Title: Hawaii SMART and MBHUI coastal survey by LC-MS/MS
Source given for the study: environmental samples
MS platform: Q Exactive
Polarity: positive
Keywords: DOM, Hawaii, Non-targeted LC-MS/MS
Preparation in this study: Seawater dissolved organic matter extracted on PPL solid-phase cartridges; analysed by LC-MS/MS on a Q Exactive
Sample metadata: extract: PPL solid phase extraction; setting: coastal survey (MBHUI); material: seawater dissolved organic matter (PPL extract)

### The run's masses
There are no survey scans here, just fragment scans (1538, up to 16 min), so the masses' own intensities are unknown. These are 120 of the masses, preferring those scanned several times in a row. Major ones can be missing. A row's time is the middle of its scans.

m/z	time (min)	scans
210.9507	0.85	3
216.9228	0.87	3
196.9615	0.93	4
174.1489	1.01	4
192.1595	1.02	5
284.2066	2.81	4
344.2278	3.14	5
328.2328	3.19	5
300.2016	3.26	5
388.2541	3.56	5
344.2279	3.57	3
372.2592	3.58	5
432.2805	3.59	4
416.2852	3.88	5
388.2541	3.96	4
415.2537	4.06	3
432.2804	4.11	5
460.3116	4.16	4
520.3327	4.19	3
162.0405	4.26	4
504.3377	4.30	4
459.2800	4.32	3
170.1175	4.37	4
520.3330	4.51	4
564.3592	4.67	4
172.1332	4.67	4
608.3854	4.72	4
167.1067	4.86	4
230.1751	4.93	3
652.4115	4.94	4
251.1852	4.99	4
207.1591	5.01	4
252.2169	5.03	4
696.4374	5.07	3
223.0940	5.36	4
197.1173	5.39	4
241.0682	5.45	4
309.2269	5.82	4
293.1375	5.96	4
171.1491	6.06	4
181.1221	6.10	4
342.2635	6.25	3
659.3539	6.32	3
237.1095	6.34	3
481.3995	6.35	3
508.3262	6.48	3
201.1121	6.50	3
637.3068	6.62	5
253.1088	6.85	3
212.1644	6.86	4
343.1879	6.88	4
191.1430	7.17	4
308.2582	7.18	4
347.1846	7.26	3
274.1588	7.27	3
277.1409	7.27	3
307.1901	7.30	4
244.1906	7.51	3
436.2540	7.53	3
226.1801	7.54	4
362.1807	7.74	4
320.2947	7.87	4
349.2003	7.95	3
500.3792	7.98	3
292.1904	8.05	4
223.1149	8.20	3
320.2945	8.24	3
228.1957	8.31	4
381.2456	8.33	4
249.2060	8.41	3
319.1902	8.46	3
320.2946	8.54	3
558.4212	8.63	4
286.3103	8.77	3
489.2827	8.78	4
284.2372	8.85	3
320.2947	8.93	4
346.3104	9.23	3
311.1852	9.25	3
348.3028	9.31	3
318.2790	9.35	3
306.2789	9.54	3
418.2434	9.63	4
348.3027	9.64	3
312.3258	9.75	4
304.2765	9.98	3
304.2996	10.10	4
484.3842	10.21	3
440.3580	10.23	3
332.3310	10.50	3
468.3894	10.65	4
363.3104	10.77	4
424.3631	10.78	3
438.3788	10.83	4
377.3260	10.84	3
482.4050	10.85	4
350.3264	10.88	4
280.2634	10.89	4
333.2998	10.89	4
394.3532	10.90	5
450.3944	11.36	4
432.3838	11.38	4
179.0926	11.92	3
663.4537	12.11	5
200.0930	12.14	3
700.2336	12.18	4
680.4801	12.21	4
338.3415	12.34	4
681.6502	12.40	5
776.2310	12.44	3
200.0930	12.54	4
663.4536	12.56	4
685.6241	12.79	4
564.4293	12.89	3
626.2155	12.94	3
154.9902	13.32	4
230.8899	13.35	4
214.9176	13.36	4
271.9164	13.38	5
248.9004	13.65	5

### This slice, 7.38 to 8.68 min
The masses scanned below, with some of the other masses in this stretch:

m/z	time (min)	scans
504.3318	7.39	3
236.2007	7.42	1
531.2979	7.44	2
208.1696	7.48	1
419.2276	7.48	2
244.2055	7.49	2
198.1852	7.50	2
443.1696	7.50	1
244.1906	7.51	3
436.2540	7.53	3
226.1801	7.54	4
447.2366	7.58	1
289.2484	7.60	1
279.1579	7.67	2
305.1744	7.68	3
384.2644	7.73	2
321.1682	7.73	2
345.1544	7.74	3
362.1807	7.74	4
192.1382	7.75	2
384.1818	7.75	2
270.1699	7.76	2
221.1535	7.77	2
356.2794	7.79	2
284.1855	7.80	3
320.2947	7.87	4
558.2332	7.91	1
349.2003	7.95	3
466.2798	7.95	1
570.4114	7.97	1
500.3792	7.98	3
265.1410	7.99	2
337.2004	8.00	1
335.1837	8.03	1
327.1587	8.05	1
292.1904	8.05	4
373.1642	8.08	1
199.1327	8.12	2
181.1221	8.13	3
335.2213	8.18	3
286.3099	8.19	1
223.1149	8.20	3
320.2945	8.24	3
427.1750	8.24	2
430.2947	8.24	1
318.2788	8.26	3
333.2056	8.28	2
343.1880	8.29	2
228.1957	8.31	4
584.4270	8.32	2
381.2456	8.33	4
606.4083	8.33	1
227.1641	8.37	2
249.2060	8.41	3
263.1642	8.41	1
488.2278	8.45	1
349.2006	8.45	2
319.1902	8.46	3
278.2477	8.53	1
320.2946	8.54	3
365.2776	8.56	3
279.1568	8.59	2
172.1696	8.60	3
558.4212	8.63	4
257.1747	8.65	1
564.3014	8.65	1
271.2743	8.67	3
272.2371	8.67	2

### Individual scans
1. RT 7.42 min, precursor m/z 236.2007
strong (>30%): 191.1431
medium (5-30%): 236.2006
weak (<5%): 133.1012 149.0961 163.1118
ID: Composition C15H26NO+; not identified further. Estimated probability 1.00.
Peak assignments:
  191.1431 C13H19O+ (C2H7N lost)
  236.2006 C15H26NO+ precursor

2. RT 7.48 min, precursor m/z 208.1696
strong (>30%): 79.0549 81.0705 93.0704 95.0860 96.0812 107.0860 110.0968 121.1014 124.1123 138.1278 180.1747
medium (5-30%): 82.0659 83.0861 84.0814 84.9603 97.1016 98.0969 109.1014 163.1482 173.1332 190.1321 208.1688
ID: Tentative composition C13H22NO+. Estimated probability 0.58.
Peak assignments:
  79.0549 C6H7+ (C7H15NO lost)
  81.0705 C6H9+ (C7H13NO lost)
  82.0659 C5H8N+ (C8H14O lost)
  83.0861 C6H11+ (C7H11NO lost)
  84.0814 C5H10N+ (C8H12O lost)
  93.0704 C7H9+ (C6H13NO lost)
  95.0860 C7H11+ (C6H11NO lost)
  96.0812 C6H10N+ (C7H12O lost)
  97.1016 C7H13+ (C6H9NO lost)
  98.0969 C6H12N+ (C7H10O lost)
  107.0860 C8H11+ (C5H11NO lost)
  109.1014 C8H13+ (C5H9NO lost)
  110.0968 C7H12N+ (C6H10O lost)
  121.1014 C9H13+ (C4H9NO lost)
  124.1123 C8H14N+ (C5H8O lost)
  138.1278 C9H16N+ (C4H6O lost)
  163.1482 C12H19+ (CH3NO lost)
  173.1332 C13H17+ (H2O + NH3 lost)
  180.1747 C12H22N+ (CO lost)
  208.1688 C13H22NO+ precursor

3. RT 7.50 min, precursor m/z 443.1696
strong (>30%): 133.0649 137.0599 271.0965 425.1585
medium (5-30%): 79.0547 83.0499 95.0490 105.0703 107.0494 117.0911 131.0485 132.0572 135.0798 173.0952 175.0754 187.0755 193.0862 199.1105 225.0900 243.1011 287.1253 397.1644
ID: Ion C24H27O8+, likely [M+H]+ of C24H26O8; structure open. Estimated probability 0.75.
Peak assignments:
  79.0547 C6H7+
  83.0499 C5H7O+
  95.0490 C6H7O+
  105.0703 C8H9+
  107.0494 C7H7O+
  117.0911 C6H13O2+
  133.0649 C9H9O+
  137.0599 C8H9O2+
  175.0754 C11H11O2+
  187.0755 C12H11O2+
  193.0862 C11H13O3+
  271.0965 C16H15O4+ (C8H12O4 lost)
  397.1644 C23H25O6+ (CH2O2 lost)

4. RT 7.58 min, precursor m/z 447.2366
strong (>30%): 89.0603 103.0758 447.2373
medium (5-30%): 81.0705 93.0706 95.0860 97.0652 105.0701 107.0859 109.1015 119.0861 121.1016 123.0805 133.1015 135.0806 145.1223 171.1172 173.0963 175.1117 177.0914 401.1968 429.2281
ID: Ranked ion formulas (unconfirmed): C25H35O7+, score 0.86. Top candidate: [M+H]+ of C25H34O7. Assuming C25H35O7+: assigned product ions: 429.2281 C25H33O6+, 401.1968 C23H29O6+, 177.0914 C11H13O2+, 175.1117 C12H15O+, 173.0963 C12H13O+, 171.1172 C13H15+, 145.1223 C8H17O2+, 135.0806 C9H11O+, 133.1015 C10H13+, 123.0805 C8H11O+, 121.1016 C9H13+, 119.0861 C9H11+, 109.1015 C8H13+, 107.0859 C8H11+, 105.0701 C8H9+, 103.0758 C5H11O2+, 97.0652 C6H9O+, 95.0860 C7H11+, 93.0706 C7H9+, 81.0705 C6H9+.

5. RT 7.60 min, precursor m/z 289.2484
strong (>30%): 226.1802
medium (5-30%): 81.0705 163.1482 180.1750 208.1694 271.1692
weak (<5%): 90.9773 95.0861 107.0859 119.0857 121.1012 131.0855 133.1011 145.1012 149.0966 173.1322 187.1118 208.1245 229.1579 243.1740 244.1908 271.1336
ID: Tentative composition C15H33N2O3+. Estimated probability 0.61.
Peak assignments:
  81.0705 C6H9+
  95.0861 C7H11+
  107.0859 C8H11+
  121.1012 C9H13+
  163.1482 C12H19+
  180.1750 C12H22N+
  208.1694 C13H22NO+
  226.1802 C13H24NO2+
  244.1908 C13H26NO3+ (C2H7N lost)

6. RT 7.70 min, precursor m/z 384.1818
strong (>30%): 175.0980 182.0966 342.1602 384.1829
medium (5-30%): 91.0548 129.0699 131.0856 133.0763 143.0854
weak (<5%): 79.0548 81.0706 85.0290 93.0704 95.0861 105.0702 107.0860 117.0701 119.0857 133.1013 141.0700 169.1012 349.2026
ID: Ion C23H22N5O+, likely [M+H]+ of C23H21N5O; structure open. Estimated probability 0.96.
Peak assignments:
  79.0548 C6H7+
  81.0706 C6H9+
  91.0548 C7H7+
  93.0704 C7H9+
  95.0861 C7H11+
  105.0702 C8H9+
  107.0860 C8H11+
  117.0701 C9H9+
  119.0857 C9H11+
  129.0699 C10H9+
  131.0856 C10H11+
  133.0763 C8H9N2+
  133.1013 C10H13+
  141.0700 C11H9+
  143.0854 C11H11+
  169.1012 C13H13+
  175.0980 C9H11N4+
  182.0966 C13H12N+
  342.1602 C22H20N3O+ (CH2N2 lost)
  384.1829 C23H22N5O+ precursor

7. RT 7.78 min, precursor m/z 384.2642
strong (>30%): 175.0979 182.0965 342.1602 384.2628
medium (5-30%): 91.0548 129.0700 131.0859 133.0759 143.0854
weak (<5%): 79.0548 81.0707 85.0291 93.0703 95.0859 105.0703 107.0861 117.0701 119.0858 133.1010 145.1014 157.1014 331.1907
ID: By mass alone: 157.1014 C12H13+, 143.0854 C11H11+, 133.0759 C8H9N2+, 131.0859 C10H11+, 129.0700 C10H9+, 119.0858 C9H11+, 117.0701 C9H9+, 105.0703 C8H9+, 95.0859 C7H11+, 91.0548 C7H7+.

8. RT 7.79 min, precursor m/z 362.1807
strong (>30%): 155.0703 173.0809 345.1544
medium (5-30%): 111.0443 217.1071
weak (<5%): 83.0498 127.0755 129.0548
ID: [M+NH4]+ of C16H24O8; best candidate, uncertain: 1,4,11,14-tetraoxacycloicosane-5,10,15,20-tetrone, O=C1CCCCC(=O)OCCOC(=O)CCCCC(=O)OCCO1. Estimated probability 0.54.
Peak assignments:
  111.0443 C6H7O2+
  155.0703 C8H11O3+
  173.0809 C8H13O4+ (C8H15NO4 lost)
  217.1071 C10H17O5+ (C6H11NO3 lost)
  345.1544 C16H25O8+ (NH3 lost)
Possible structures for C16H24O8 [M+NH4]+ (probability):
  1,4,11,14-tetraoxacycloicosane-5,10,15,20-tetrone, O=C1CCCCC(=O)OCCOC(=O)CCCCC(=O)OCCO1: 0.54
  1,6,11,16-tetraoxacycloicosane-2,5,12,15-tetrone, O=C1CCC(=O)OCCCCOC(=O)CCC(=O)OCCCCO1: 0.03
  other: 0.43

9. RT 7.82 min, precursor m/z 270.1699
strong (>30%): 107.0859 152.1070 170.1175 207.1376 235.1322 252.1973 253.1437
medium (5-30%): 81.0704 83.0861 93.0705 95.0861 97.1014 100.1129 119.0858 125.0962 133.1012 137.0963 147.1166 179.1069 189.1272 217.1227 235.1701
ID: Composition C14H24NO4+; not identified further. Estimated probability 0.99.
Peak assignments:
  81.0704 C6H9+ (C8H15NO4 lost)
  83.0861 C6H11+ (C8H13NO4 lost)
  93.0705 C7H9+ (C7H15NO4 lost)
  95.0861 C7H11+ (C7H13NO4 lost)
  97.1014 C7H13+ (C7H11NO4 lost)
  107.0859 C8H11+ (C6H13NO4 lost)
  119.0858 C9H11+ (C5H13NO4 lost)
  125.0962 C8H13O+ (C6H11NO3 lost)
  133.1012 C10H13+ (C4H11NO4 lost)
  137.0963 C9H13O+ (C5H11NO3 lost)
  147.1166 C11H15+ (C3H9NO4 lost)
  152.1070 C9H14NO+ (C5H10O3 lost)
  170.1175 C9H16NO2+ (C5H8O2 lost)
  179.1069 C11H15O2+ (C3H9NO2 lost)
  189.1272 C13H17O+
  207.1376 C13H19O2+ (CH5NO2 lost)
  217.1227 C14H17O2+ (2 H2O + NH3 lost)
  253.1437 C14H21O4+ (NH3 lost)

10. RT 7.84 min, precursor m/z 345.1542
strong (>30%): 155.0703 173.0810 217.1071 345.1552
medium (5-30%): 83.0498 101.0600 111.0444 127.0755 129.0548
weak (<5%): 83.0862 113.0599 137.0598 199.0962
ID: Elutes with scan 8, and together they fit one molecule, C16H24O8, as [M+NH4]+ there and [M+H]+ here. The ion is then C16H25O8+.
Peak assignments:
  83.0498 C5H7O+
  101.0600 C5H9O2+
  111.0444 C6H7O2+
  127.0755 C7H11O2+
  129.0548 C6H9O3+
  155.0703 C8H11O3+ (C8H14O5 lost)
  173.0810 C8H13O4+ (C8H12O4 lost)
  217.1071 C10H17O5+ (C6H8O3 lost)
  345.1552 C16H25O8+ precursor

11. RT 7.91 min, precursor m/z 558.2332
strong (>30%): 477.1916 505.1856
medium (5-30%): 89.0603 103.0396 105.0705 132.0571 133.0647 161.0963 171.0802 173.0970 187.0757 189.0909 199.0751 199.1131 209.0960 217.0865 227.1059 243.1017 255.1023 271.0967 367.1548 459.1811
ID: Tentative composition C29H36NO10+. Estimated probability 0.84.
Peak assignments:
  89.0603 C4H9O2+
  103.0396 C4H7O3+
  105.0705 C8H9+
  133.0647 C9H9O+
  161.0963 C11H13O+
  171.0802 C12H11O+
  173.0970 C12H13O+
  187.0757 C12H11O2+
  189.0909 C12H13O2+
  199.0751 C13H11O2+
  199.1131 C14H15O+
  209.0960 C15H13O+
  217.0865 C13H13O3+
  243.1017 C15H15O3+
  255.1023 C16H15O3+
  271.0967 C16H15O4+
  367.1548 C22H23O5+ (C7H13NO5 lost)
  459.1811 C28H27O6+
  477.1916 C28H29O7+
  505.1856 C29H29O8+ (2 H2O + NH3 lost)

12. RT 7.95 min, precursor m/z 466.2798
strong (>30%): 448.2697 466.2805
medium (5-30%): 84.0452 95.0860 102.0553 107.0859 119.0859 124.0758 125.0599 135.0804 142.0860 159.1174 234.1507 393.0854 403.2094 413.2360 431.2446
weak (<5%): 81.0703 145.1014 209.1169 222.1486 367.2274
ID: Composition C25H40NO7+; not identified further. Estimated probability 1.00.
Peak assignments:
  81.0703 C6H9+
  84.0452 C4H6NO+
  95.0860 C7H11+
  102.0553 C4H8NO2+
  107.0859 C8H11+
  119.0859 C9H11+
  124.0758 C7H10NO+
  125.0599 C7H9O2+
  135.0804 C9H11O+
  142.0860 C7H12NO2+
  145.1014 C11H13+
  159.1174 C12H15+
  209.1169 C12H17O3+
  222.1486 C13H20NO2+
  367.2274 C24H31O3+
  431.2446 C25H35O6+ (H2O + NH3 lost)
  448.2697 C25H38NO6+ (H2O lost)
  466.2805 C25H40NO7+ precursor

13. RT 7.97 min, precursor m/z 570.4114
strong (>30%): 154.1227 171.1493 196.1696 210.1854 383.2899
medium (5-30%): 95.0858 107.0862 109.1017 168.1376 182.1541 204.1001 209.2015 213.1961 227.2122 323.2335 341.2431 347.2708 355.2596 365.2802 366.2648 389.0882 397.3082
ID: Tentative composition C30H56N3O7+. Estimated probability 0.75.
Peak assignments:
  95.0858 C7H11+
  107.0862 C8H11+
  109.1017 C8H13+
  154.1227 C9H16NO+
  171.1493 C9H19N2O+
  182.1541 C11H20NO+
  196.1696 C12H22NO+
  209.2015 C13H25N2+
  210.1854 C13H24NO+
  213.1961 C12H25N2O+
  227.2122 C13H27N2O+
  323.2335 C18H31N2O3+
  347.2708 C21H35N2O2+
  355.2596 C19H35N2O4+
  365.2802 C21H37N2O3+
  366.2648 C21H36NO4+
  397.3082 C22H41N2O4+ (C8H15NO3 lost)

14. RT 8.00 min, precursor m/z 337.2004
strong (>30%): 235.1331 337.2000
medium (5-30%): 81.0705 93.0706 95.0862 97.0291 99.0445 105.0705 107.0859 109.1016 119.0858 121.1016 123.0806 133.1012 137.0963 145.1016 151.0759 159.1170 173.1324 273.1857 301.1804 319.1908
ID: Composition C19H29O5+; not identified further. Estimated probability 0.99.
Peak assignments:
  81.0705 C6H9+
  93.0706 C7H9+
  95.0862 C7H11+
  97.0291 C5H5O2+
  99.0445 C5H7O2+
  105.0705 C8H9+
  107.0859 C8H11+
  109.1016 C8H13+
  119.0858 C9H11+
  121.1016 C9H13+
  123.0806 C8H11O+
  133.1012 C10H13+
  137.0963 C9H13O+
  145.1016 C11H13+ (C8H16O5 lost)
  151.0759 C9H11O2+ (C10H18O3 lost)
  159.1170 C12H15+ (C7H14O5 lost)
  173.1324 C13H17+ (C6H12O5 lost)
  235.1331 C14H19O3+ (C5H10O2 lost)
  273.1857 C18H25O2+ (CH2O2 + H2O lost)
  301.1804 C19H25O3+ (2 H2O lost)
  319.1908 C19H27O4+ (H2O lost)
  337.2000 C19H29O5+ precursor

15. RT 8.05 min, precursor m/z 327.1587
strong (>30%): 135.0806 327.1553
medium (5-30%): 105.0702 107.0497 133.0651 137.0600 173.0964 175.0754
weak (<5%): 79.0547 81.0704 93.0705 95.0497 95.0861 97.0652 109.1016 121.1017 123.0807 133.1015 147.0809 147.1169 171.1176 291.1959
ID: Composition C20H23O4+; not identified further. Another ion of the same compound would help confirm this. Estimated probability 0.93.
Peak assignments:
  81.0704 C6H9+
  93.0705 C7H9+
  95.0497 C6H7O+
  105.0702 C8H9+
  107.0497 C7H7O+
  133.0651 C9H9O+ (C11H14O3 lost)
  135.0806 C9H11O+ (C11H12O3 lost)
  137.0600 C8H9O2+ (C12H14O2 lost)
  147.0809 C10H11O+ (C10H12O3 lost)
  173.0964 C12H13O+ (C8H10O3 lost)
  175.0754 C11H11O2+ (C9H12O2 lost)

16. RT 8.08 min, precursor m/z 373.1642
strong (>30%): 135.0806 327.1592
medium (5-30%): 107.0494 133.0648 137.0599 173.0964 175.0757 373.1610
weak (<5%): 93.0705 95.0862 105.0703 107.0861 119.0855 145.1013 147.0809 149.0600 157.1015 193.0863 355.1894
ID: Ion C21H25O6+, likely [M+H]+ of C21H24O6; structure open. Estimated probability 0.84.
Peak assignments:
  105.0703 C8H9+
  107.0494 C7H7O+
  133.0648 C9H9O+
  135.0806 C9H11O+
  137.0599 C8H9O2+
  173.0964 C12H13O+
  175.0757 C11H11O2+ (C10H14O4 lost)
  327.1592 C20H23O4+ (CH2O2 lost)

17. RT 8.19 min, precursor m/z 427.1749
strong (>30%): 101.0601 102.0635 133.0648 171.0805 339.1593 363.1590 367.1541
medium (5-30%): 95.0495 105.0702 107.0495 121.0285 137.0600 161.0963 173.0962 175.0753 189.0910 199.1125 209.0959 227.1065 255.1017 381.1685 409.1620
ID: Composition C24H27O7+; not identified further. Estimated probability 0.98.
Peak assignments:
  95.0495 C6H7O+
  101.0601 C5H9O2+
  105.0702 C8H9+
  107.0495 C7H7O+
  121.0285 C7H5O2+
  133.0648 C9H9O+
  137.0600 C8H9O2+
  161.0963 C11H13O+
  171.0805 C12H11O+
  173.0962 C12H13O+
  175.0753 C11H11O2+
  189.0910 C12H13O2+
  199.1125 C14H15O+
  209.0959 C15H13O+
  227.1065 C15H15O2+
  255.1017 C16H15O3+ (C8H12O4 lost)
  339.1593 C21H23O4+ (C3H4O3 lost)
  363.1590 C23H23O4+ (CH2O2 + H2O lost)
  367.1541 C22H23O5+ (C2H4O2 lost)

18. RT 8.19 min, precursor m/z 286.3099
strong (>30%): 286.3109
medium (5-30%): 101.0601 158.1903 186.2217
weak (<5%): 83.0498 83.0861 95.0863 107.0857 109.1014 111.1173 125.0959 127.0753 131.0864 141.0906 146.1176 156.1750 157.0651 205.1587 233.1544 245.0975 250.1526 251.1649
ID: Ion C18H40NO+, likely [M]+ of C18H40NO; structure open. Estimated probability 0.77.
Peak assignments:
  83.0861 C6H11+
  95.0863 C7H11+
  109.1014 C8H13+
  111.1173 C8H15+
  156.1750 C10H22N+ (C8H18O lost)
  158.1903 C10H24N+ (C8H16O lost)
  186.2217 C12H28N+ (C6H12O lost)
  286.3109 C18H40NO+ precursor
Possible structures for C18H40NO [M]+ (probability):
  CCCCCCCC[N+](C)(C)CCCCCCCCO (in silico): 0.16
  other: 0.84

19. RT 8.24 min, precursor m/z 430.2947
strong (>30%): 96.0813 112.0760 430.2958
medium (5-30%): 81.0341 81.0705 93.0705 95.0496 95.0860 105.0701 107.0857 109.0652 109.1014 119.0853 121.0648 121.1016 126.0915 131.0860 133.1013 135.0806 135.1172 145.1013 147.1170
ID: Composition C26H40NO4+; not identified further. Estimated probability 1.00.
Peak assignments:
  81.0341 C5H5O+
  81.0705 C6H9+
  93.0705 C7H9+
  95.0496 C6H7O+
  95.0860 C7H11+
  96.0813 C6H10N+
  105.0701 C8H9+
  107.0857 C8H11+
  109.0652 C7H9O+
  109.1014 C8H13+
  112.0760 C6H10NO+
  119.0853 C9H11+
  121.0648 C8H9O+
  121.1016 C9H13+
  126.0915 C7H12NO+
  131.0860 C10H11+
  133.1013 C10H13+
  135.0806 C9H11O+
  135.1172 C10H15+
  145.1013 C11H13+
  147.1170 C11H15+
  430.2958 C26H40NO4+ precursor

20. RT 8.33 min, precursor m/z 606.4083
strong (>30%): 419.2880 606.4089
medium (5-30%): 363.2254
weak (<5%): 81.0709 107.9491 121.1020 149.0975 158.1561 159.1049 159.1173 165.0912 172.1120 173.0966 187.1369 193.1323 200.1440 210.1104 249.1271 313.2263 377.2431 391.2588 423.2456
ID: Tentative composition C31H57N3NaO7+. Estimated probability 0.74.
Peak assignments:
  172.1120 C12H14N+
  193.1323 C9H18N2NaO+
  200.1440 C14H18N+
  363.2254 C18H32N2NaO4+
  377.2431 C19H34N2NaO4+
  391.2588 C20H36N2NaO4+
  419.2880 C22H40N2NaO4+ (C9H17NO3 lost)
  606.4089 C31H57N3NaO7+ precursor

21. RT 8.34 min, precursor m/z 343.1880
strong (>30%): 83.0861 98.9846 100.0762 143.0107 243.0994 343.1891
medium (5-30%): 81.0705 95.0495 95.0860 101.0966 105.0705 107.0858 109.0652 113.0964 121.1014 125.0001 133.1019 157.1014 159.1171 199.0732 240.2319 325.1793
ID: Ion C14H32O7P+, likely [M+H]+ of C14H31O7P; structure open. This scan alone may not settle the call. Estimated probability 0.78.
Peak assignments:
  81.0705 C6H9+
  83.0861 C6H11+
  95.0495 C6H7O+
  95.0860 C7H11+
  98.9846 H4O4P+
  101.0966 C6H13O+
  105.0705 C8H9+
  107.0858 C8H11+
  109.0652 C7H9O+
  113.0964 C7H13O+
  121.1014 C9H13+
  125.0001 C2H6O4P+
  133.1019 C10H13+
  143.0107 C2H8O5P+
  157.1014 C12H13+
  159.1171 C12H15+
  199.0732 C6H16O5P+ (C8H16O2 lost)
  243.0994 C8H20O6P+ (C6H12O lost)
  325.1793 C14H30O6P+ (H2O lost)
  343.1891 C14H32O7P+ precursor
Possible structures for C14H31O7P [M+H]+ (probability):
  bis(2-butoxyethyl) 2-hydroxyethyl phosphate, CCCCOCCOP(=O)(OCCO)OCCOCCCC: 0.16
  other: 0.84

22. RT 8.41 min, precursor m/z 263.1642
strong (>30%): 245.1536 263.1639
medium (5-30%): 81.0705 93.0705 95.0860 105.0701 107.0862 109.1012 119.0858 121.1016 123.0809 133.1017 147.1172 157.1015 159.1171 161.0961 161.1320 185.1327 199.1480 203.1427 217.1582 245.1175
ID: Composition C16H23O3+; not identified further. Estimated probability 1.00.
Peak assignments:
  81.0705 C6H9+ (C10H14O3 lost)
  93.0705 C7H9+ (C9H14O3 lost)
  95.0860 C7H11+ (C9H12O3 lost)
  105.0701 C8H9+ (C8H14O3 lost)
  107.0862 C8H11+ (C8H12O3 lost)
  109.1012 C8H13+ (C8H10O3 lost)
  119.0858 C9H11+ (C7H12O3 lost)
  121.1016 C9H13+ (C7H10O3 lost)
  123.0809 C8H11O+ (C8H12O2 lost)
  133.1017 C10H13+ (C6H10O3 lost)
  147.1172 C11H15+ (C5H8O3 lost)
  157.1015 C12H13+ (C4H10O3 lost)
  159.1171 C12H15+ (C4H8O3 lost)
  161.0961 C11H13O+ (C5H10O2 lost)
  161.1320 C12H17+ (C4H6O3 lost)
  185.1327 C14H17+ (C2H6O3 lost)
  199.1480 C15H19+ (CH2O2 + H2O lost)
  203.1427 C14H19O+ (C2H4O2 lost)
  245.1536 C16H21O2+ (H2O lost)
  263.1639 C16H23O3+ precursor

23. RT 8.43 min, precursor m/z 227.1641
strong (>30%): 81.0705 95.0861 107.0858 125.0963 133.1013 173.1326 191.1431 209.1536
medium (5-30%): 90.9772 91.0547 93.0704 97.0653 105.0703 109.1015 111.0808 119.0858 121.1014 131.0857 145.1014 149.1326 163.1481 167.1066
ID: Composition C13H23O3+; not identified further. Estimated probability 1.00.
Peak assignments:
  81.0705 C6H9+ (C7H14O3 lost)
  91.0547 C7H7+
  93.0704 C7H9+ (C6H14O3 lost)
  95.0861 C7H11+ (C6H12O3 lost)
  97.0653 C6H9O+ (C7H14O2 lost)
  105.0703 C8H9+
  107.0858 C8H11+ (C5H12O3 lost)
  109.1015 C8H13+ (C5H10O3 lost)
  111.0808 C7H11O+ (C6H12O2 lost)
  119.0858 C9H11+
  121.1014 C9H13+ (C4H10O3 lost)
  125.0963 C8H13O+ (C5H10O2 lost)
  131.0857 C10H11+
  133.1013 C10H13+
  145.1014 C11H13+
  149.1326 C11H17+ (C2H6O3 lost)
  163.1481 C12H19+ (CH2O2 + H2O lost)
  167.1066 C10H15O2+ (C3H8O lost)
  173.1326 C13H17+ (3 H2O lost)
  191.1431 C13H19O+ (2 H2O lost)
  209.1536 C13H21O2+ (H2O lost)

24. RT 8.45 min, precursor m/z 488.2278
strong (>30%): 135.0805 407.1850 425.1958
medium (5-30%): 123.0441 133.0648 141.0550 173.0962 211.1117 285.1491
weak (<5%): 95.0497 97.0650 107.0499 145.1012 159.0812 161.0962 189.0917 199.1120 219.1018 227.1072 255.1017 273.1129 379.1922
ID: Ion C26H34NO8+, likely [M+NH4]+ of C26H30O8; structure open. Estimated probability 1.00.
Peak assignments:
  95.0497 C6H7O+
  107.0499 C7H7O+
  123.0441 C7H7O2+
  133.0648 C9H9O+
  135.0805 C9H11O+
  141.0550 C7H9O3+
  173.0962 C12H13O+
  211.1117 C15H15O+
  273.1129 C16H17O4+
  285.1491 C18H21O3+
  425.1958 C25H29O6+ (CH5NO2 lost)
Possible structures for C26H30O8 [M+NH4]+ (probability):
  Limonin, CC1(C)OC2CC(=O)OCC23C1CC(=O)C1(C)C3CCC2(C)C(c3ccoc3)OC(=O)C3OC321: 0.12
  other: 0.88

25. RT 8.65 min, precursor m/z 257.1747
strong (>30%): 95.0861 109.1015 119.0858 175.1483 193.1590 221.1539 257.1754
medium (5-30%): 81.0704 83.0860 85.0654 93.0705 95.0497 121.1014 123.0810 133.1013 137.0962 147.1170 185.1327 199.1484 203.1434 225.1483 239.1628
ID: Composition C14H25O4+; not identified further. Estimated probability 1.00. Likely class: Fatty Acyls.
Peak assignments:
  81.0704 C6H9+ (C8H16O4 lost)
  83.0860 C6H11+ (C8H14O4 lost)
  85.0654 C5H9O+ (C9H16O3 lost)
  93.0705 C7H9+ (C7H16O4 lost)
  95.0497 C6H7O+ (C8H18O3 lost)
  95.0861 C7H11+ (C7H14O4 lost)
  109.1015 C8H13+ (C6H12O4 lost)
  119.0858 C9H11+
  121.1014 C9H13+ (C5H12O4 lost)
  123.0810 C8H11O+ (C6H14O3 lost)
  133.1013 C10H13+
  137.0962 C9H13O+ (C5H12O3 lost)
  147.1170 C11H15+
  175.1483 C13H19+
  185.1327 C14H17+
  193.1590 C13H21O+ (CH2O2 + H2O lost)
  203.1434 C14H19O+ (3 H2O lost)
  221.1539 C14H21O2+ (2 H2O lost)
  225.1483 C13H21O3+ (CH4O lost)
  257.1754 C14H25O4+ precursor

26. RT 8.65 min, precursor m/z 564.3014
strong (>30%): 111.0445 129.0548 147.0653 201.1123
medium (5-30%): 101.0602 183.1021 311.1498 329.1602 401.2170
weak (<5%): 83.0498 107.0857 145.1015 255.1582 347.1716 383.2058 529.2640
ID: Ion C26H46NO12+, likely [M+NH4]+ of C26H42O12; structure open. Estimated probability 0.98. Likely class: Carboxylic acids and derivatives.
Peak assignments:
  101.0602 C5H9O2+
  111.0445 C6H7O2+
  129.0548 C6H9O3+
  147.0653 C6H11O4+
  183.1021 C10H15O3+
  201.1123 C10H17O4+
  311.1498 C16H23O6+
  329.1602 C16H25O7+
  401.2170 C20H33O8+ (C6H13NO4 lost)
Possible structures for C26H42O12 [M+NH4]+ (probability):
  O=C(O)CCCCC(=O)OCCCCOC(=O)CCCCC(=O)OCCCCOC(=O)CCCCC(=O)O (in silico): 0.18
  other: 0.82

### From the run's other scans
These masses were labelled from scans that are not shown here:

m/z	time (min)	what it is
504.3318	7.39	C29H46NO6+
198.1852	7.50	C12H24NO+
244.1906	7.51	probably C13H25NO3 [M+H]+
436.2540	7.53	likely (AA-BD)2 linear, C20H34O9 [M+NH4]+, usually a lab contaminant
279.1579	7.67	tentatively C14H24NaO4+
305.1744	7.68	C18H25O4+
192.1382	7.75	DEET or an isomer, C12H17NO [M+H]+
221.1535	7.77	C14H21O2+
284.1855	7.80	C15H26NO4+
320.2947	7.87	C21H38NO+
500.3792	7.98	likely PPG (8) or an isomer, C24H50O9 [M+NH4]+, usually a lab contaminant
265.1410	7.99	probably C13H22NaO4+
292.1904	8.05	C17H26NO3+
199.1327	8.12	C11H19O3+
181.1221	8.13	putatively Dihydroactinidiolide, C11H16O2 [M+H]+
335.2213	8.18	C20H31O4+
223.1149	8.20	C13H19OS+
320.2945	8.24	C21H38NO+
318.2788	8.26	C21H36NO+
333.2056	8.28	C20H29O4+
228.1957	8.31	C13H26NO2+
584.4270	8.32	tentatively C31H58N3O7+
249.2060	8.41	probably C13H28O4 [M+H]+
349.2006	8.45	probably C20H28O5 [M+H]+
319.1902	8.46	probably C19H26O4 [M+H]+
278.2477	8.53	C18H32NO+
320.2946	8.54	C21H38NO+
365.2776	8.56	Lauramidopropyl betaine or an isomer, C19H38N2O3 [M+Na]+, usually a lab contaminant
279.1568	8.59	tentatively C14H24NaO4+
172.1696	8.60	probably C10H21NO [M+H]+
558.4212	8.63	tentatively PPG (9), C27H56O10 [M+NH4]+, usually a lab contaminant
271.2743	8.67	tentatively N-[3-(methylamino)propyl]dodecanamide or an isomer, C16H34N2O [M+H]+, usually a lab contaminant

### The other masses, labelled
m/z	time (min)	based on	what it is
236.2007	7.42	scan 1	C15H26NO+
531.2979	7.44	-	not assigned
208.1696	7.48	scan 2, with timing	probably [M+H-2H2O]+ of the molecule that gives 244.1906 (C13H25NO3)
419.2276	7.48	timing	probably [M+H]+ of the molecule that gives 436.2540 (likely (AA-BD)2 linear), usually a lab contaminant
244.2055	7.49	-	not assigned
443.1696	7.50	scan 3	probably C24H26O8 [M+H]+
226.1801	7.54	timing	probably [M+H-H2O]+ of the molecule that gives 244.1906 (C13H25NO3)
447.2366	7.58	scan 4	not assigned
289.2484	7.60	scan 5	tentatively C15H33N2O3+
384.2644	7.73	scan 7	not assigned
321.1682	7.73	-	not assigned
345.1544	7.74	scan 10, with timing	probably [M+H]+ of the molecule that gives 362.1807 (C16H24O8), usually a lab contaminant
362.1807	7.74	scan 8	tentatively 1,4,11,14-tetraoxacycloicosane-5,10,15,20-tetrone, C16H24O8 [M+NH4]+, usually a lab contaminant
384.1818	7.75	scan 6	probably C23H21N5O [M+H]+
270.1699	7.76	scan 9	C14H24NO4+
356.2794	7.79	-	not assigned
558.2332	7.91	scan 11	tentatively C29H36NO10+
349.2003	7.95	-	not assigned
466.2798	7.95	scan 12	C25H40NO7+
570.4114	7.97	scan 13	tentatively C30H56N3O7+
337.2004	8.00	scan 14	C19H29O5+
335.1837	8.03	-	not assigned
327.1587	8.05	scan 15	probably C20H23O4+
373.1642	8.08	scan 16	probably C21H24O6 [M+H]+
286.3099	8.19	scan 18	probably C18H40NO [M]+
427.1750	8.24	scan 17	C24H27O7+
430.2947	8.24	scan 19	C26H40NO4+
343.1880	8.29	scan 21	probably C14H31O7P [M+H]+
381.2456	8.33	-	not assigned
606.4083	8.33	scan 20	tentatively C31H57N3NaO7+
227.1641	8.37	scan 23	C13H23O3+
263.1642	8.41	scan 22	C16H23O3+
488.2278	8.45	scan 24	probably C26H30O8 [M+NH4]+
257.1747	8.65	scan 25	C14H25O4+
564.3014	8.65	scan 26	probably C26H42O12 [M+NH4]+
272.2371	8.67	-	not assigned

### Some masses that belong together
- At 7.51 min, 3 masses probably come from one molecule, C13H25NO3: 244.1906 [M+H]+, 226.1801 [M+H-H2O]+ and 208.1696 [M+H-2H2O]+.
- At 7.53 min, 2 masses probably come from one molecule, likely (AA-BD)2 linear (C20H34O9), usually a lab contaminant: 436.2540 [M+NH4]+ and 419.2276 [M+H]+.
- At 7.74 min, 2 masses probably come from one molecule, tentatively 1,4,11,14-tetraoxacycloicosane-5,10,15,20-tetrone (C16H24O8), usually a lab contaminant: 362.1807 [M+NH4]+ and 345.1544 [M+H]+.